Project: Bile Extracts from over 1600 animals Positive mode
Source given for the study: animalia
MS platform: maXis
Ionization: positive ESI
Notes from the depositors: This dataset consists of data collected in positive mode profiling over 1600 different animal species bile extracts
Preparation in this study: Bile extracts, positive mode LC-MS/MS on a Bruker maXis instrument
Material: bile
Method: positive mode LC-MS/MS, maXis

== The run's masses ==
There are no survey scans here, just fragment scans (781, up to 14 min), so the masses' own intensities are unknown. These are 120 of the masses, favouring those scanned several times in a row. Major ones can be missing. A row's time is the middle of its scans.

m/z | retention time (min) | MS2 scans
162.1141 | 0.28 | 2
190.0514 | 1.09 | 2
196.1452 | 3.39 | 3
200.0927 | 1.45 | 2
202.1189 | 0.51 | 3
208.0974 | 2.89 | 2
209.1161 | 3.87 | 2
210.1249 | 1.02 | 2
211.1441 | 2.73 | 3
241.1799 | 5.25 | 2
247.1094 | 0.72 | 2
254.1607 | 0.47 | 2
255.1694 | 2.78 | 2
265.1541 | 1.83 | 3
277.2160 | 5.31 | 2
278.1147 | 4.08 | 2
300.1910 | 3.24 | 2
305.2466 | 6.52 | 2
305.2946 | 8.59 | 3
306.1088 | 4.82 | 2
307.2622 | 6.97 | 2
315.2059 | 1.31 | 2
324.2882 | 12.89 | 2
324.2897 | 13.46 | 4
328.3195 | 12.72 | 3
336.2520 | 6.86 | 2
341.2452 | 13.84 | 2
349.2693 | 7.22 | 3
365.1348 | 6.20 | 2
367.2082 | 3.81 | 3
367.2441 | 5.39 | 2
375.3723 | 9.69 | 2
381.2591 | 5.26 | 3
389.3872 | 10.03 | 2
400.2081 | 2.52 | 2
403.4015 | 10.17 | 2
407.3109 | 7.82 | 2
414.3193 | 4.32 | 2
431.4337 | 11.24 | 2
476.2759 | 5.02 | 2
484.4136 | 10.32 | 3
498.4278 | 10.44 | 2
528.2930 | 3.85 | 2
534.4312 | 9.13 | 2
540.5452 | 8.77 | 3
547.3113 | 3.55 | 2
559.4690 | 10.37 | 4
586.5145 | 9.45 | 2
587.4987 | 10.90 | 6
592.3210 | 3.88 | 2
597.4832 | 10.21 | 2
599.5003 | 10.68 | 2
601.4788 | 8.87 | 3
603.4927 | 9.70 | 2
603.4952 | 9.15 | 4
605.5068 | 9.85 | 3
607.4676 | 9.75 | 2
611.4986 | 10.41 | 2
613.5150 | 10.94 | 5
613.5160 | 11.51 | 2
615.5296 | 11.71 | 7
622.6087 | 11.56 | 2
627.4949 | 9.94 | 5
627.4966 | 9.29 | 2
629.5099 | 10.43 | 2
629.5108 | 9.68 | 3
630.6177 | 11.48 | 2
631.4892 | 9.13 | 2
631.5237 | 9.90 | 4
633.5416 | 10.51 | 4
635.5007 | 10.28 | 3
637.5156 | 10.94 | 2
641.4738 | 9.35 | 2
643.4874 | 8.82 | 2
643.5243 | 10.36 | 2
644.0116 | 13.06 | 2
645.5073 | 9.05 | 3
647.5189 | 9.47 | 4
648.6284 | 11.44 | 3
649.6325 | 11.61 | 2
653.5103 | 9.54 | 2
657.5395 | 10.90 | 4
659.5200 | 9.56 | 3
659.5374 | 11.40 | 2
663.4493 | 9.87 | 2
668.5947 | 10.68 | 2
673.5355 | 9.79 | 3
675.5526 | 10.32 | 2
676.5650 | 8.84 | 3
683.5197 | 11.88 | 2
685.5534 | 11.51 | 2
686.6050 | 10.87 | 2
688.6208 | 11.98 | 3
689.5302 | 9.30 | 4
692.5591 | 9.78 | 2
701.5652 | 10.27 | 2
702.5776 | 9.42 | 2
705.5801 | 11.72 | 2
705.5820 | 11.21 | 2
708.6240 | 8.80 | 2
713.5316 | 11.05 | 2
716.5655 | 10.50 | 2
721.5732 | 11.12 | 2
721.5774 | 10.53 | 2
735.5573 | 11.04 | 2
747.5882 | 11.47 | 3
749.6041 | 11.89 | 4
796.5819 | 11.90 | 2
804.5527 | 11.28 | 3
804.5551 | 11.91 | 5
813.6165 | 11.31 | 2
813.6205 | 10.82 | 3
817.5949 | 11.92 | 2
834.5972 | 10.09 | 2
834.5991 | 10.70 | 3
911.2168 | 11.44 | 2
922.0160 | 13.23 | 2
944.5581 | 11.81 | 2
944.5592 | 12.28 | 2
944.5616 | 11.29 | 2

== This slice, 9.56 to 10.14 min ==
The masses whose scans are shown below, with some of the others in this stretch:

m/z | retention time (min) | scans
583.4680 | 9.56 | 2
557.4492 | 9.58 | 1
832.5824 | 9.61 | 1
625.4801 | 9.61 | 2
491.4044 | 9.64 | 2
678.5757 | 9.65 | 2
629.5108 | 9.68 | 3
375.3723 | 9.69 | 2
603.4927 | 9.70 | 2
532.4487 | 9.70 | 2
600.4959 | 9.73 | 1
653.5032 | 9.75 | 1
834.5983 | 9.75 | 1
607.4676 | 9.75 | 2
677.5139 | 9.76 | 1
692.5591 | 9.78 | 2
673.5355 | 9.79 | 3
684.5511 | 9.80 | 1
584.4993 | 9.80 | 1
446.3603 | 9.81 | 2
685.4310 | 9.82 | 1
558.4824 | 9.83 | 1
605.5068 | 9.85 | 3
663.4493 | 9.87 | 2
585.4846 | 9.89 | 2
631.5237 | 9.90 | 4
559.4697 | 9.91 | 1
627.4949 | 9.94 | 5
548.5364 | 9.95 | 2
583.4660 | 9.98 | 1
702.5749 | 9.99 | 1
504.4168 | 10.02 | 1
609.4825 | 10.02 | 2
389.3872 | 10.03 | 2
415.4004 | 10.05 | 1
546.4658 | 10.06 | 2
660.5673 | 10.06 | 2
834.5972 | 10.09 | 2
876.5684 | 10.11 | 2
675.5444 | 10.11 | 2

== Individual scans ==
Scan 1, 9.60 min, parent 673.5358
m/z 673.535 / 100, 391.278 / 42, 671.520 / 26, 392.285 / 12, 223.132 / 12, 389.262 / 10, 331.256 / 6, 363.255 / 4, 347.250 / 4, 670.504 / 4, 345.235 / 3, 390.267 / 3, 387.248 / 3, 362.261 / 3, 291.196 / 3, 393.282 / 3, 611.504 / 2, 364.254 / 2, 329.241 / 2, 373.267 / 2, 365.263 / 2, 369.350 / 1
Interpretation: Tentative composition C40H74NaO6+. This scan alone may not settle the call.
Peak formulas, by exact mass:
  673.535: precursor
  391.278: C22H40NaO4+
  389.262: C22H38NaO4+
  387.248: C22H36NaO4+
  363.255: C22H35O4+
  329.241: C20H34NaO2+
  291.196: C18H27O3+

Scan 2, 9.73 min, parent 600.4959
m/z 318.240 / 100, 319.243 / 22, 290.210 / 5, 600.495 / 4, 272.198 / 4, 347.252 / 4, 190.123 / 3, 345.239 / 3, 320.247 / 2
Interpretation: Tentative composition C38H66NO4+.
Peak formulas, by exact mass:
  600.495: precursor
  318.240: C20H32NO2+
  290.210: C18H28NO2+

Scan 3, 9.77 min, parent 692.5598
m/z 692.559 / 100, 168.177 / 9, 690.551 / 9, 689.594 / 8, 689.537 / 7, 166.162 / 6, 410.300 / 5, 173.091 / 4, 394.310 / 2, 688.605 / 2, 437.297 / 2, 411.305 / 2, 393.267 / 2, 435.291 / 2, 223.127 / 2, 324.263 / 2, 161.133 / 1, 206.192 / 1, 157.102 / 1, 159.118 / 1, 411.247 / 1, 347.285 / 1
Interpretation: By mass alone: 161.133 C12H17+.

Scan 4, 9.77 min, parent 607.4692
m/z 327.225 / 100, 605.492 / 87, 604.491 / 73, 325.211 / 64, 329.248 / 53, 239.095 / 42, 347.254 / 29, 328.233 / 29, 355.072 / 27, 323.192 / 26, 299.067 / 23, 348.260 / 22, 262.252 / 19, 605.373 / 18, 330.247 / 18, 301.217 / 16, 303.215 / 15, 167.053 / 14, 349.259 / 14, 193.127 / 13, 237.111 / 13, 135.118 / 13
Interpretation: Tentative composition C38H64NaO4+. This scan alone may not settle the call. Much of the strong signal is not assigned to this ion.

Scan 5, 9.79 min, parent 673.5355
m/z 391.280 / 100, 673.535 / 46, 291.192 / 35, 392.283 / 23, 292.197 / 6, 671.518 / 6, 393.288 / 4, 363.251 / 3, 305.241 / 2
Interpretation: Tentative composition C40H74NaO6+.
Peak formulas, by exact mass:
  673.535: precursor
  391.280: C22H40NaO4+
  291.192: C16H28NaO3+

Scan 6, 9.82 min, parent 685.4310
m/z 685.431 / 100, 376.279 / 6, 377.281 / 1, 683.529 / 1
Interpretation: Composition C42H63NaO4P+; not identified further. This ion alone may not settle the call.

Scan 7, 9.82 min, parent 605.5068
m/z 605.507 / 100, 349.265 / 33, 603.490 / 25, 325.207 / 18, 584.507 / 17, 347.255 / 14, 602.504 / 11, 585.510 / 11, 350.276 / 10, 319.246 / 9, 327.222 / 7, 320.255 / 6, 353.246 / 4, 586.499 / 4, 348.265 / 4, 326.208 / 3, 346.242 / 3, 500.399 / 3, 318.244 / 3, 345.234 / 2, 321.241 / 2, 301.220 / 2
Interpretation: Tentative composition C38H69O5+. This ion alone may not settle the call.

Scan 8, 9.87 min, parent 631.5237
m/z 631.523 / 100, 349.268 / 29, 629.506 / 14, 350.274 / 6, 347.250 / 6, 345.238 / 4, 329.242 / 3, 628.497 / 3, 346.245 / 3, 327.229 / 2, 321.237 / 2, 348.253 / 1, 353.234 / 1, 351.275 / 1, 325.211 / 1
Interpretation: Reads as inorganic or metal-containing ion. This scan alone may not settle the call.

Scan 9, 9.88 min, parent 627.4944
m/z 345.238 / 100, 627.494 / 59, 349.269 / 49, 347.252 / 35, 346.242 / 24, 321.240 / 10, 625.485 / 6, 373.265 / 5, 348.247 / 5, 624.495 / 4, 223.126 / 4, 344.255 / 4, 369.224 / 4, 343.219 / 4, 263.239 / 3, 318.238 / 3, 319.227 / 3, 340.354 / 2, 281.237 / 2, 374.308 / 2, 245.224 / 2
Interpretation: Tentative composition C38H68NaO5+.
Peak formulas, by exact mass:
  627.494: precursor
  349.269: C20H38NaO3+
  347.252: C20H36NaO3+
  345.238: C20H34NaO3+

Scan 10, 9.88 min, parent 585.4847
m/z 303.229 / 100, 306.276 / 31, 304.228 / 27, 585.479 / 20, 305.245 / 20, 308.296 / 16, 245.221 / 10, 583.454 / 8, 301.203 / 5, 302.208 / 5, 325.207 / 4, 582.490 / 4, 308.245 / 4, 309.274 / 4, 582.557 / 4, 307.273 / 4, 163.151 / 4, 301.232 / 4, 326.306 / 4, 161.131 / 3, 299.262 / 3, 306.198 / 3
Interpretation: Tentative composition C38H65O4+. This ion alone may not settle the call.
Peak formulas, by exact mass:
  305.245: C20H33O2+
  303.229: C20H31O2+

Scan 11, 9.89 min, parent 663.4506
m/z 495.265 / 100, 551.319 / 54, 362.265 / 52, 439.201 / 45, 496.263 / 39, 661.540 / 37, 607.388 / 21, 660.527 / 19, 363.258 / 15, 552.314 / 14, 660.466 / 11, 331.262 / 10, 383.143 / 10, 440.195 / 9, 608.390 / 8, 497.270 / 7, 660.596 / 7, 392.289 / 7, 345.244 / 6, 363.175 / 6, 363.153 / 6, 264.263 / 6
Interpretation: Ion C42H64O4P+, likely [M+H]+ of C42H63O4P; structure open.

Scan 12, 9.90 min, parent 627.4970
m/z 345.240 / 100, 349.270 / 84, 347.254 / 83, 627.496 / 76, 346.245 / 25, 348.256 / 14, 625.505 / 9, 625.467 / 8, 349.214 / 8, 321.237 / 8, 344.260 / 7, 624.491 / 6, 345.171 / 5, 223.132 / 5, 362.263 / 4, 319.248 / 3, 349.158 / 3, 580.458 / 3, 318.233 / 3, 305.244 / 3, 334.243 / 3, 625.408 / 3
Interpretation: Tentative composition C38H68NaO5+.
Peak formulas, by exact mass:
  627.496: precursor
  321.237: C18H34NaO3+
  223.132: C13H19O3+

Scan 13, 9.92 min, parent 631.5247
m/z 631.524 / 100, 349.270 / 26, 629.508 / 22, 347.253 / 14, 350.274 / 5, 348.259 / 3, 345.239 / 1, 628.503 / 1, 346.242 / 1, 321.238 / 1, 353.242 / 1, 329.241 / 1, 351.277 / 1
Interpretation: Reads as inorganic or metal-containing ion. This scan alone may not settle the call.

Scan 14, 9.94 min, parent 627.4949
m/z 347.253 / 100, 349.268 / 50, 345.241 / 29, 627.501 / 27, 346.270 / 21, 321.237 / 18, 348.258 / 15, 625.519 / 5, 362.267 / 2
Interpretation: Tentative composition C38H68NaO5+.
Peak formulas, by exact mass:
  627.501: precursor
  349.268: C20H38NaO3+
  347.253: C20H36NaO3+
  321.237: C18H34NaO3+

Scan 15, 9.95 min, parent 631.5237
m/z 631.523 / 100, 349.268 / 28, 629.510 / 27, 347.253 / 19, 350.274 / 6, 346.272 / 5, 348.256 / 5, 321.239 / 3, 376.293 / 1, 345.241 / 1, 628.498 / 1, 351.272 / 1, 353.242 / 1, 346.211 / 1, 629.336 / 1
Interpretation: Reads as inorganic or metal-containing ion. This scan alone may not settle the call.

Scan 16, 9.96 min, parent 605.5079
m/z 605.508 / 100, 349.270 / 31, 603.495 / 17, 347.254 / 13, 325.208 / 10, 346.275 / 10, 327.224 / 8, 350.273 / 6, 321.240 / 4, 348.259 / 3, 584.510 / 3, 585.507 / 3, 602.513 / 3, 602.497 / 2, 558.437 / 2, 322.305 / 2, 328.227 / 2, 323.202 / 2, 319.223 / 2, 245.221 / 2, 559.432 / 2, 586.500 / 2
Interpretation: Tentative composition C38H69O5+. This ion alone may not settle the call.

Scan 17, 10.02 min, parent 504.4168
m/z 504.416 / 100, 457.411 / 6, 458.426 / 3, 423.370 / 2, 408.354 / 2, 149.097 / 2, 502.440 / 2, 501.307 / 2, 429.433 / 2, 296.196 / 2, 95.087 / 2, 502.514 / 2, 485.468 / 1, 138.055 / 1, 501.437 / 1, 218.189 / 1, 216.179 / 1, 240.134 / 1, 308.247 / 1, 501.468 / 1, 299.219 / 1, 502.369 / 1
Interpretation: Ranked ion formulas (unconfirmed): C28H59NO4P+, score 0.66. Top candidate: [M+H]+ of C28H58NO4P. If C28H59NO4P+: assigned ions: 296.196 C13H31NO4P+, 240.134 C9H23NO4P+, 218.189 C15H24N+, 149.097 C10H13O+, 95.087 C7H11+.

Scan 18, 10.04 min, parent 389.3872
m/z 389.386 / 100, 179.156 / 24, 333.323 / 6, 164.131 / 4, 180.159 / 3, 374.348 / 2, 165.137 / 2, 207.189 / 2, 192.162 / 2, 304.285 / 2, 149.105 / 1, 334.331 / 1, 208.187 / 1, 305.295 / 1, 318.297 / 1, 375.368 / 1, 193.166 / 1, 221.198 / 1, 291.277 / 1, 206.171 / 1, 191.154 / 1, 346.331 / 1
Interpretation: Precursor loses C4H8 to 333.323. Ranked ion formulas (unconfirmed): C26H49N2+, score 0.32.

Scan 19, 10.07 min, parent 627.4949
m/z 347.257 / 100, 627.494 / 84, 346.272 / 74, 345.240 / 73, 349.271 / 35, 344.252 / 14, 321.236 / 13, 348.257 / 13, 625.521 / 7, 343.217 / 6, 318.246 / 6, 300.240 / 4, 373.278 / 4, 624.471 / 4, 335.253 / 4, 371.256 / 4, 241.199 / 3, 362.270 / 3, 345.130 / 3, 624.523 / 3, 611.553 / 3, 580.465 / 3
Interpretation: Tentative composition C38H68NaO5+.

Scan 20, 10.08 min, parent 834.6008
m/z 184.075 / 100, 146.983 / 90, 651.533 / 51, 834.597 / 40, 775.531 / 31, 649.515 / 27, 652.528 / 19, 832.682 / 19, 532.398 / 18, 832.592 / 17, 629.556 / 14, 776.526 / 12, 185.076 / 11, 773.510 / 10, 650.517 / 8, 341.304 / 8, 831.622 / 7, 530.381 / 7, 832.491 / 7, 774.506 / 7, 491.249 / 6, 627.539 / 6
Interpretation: Probably PC 40:6, C48H84NO8P, as [M+H]+. This scan alone may not settle the call.
Peak formulas, by exact mass:
  834.597: precursor
  776.526: C44H75NO8P+
  775.531: C45H76O8P+
  627.539: C41H71O4+
  532.398: C32H54NO5+
  341.304: C21H41O3+
  146.983: C4H4O4P+

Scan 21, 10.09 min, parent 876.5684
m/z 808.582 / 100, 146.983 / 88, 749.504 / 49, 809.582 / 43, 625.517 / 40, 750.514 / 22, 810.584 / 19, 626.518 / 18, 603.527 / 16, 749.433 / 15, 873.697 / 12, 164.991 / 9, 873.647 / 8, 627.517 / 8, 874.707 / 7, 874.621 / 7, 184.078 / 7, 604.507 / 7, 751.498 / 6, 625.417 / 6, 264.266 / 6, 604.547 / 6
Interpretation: Tentative composition C47H84NNaO10P+. This ion alone may not settle the call.
Peak formulas, by exact mass:
  749.433: C39H67NaO10P+
  164.991: C2H7NaO5P+

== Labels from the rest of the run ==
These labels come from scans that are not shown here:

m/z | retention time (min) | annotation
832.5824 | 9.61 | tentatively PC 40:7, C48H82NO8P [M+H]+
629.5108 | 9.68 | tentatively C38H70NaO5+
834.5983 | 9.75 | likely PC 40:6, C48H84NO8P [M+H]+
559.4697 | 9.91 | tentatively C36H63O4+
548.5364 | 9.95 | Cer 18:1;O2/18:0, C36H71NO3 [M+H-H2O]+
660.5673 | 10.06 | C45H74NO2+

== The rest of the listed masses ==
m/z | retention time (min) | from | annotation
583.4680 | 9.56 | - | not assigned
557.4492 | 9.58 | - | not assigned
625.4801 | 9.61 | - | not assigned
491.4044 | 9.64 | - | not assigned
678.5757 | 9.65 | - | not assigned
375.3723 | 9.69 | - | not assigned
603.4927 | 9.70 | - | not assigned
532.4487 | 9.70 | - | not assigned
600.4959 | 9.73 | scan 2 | tentatively C38H66NO4+
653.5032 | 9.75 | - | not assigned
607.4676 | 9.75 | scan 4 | tentatively C38H64NaO4+ (the spectrum may be mixed)
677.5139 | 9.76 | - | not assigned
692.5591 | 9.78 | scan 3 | not assigned
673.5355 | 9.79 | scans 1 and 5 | tentatively C40H74NaO6+
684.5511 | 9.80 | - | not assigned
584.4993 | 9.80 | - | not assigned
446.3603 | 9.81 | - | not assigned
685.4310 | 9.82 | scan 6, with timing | probably [M+Na]+ of the molecule that gives 663.4493 (C42H63O4P)
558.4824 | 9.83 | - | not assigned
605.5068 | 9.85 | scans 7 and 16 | tentatively C38H69O5+
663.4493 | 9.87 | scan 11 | probably C42H63O4P [M+H]+
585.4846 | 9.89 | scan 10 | tentatively C38H65O4+
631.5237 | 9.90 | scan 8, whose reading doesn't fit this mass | not assigned
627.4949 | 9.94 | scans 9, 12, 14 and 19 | tentatively C38H68NaO5+
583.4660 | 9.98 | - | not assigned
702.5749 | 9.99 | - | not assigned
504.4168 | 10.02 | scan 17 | not assigned
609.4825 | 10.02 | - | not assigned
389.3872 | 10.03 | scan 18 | not assigned
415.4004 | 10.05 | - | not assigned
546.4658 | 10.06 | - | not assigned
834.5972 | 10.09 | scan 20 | likely PC 40:6, C48H84NO8P [M+H]+
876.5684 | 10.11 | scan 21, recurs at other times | tentatively C47H84NNaO10P+ (perhaps background, or a peak's tail)
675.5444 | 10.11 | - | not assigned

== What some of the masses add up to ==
- At 9.87 min, 2 masses probably come from one molecule, C42H63O4P: 663.4493 [M+H]+ and 685.4310 [M+Na]+.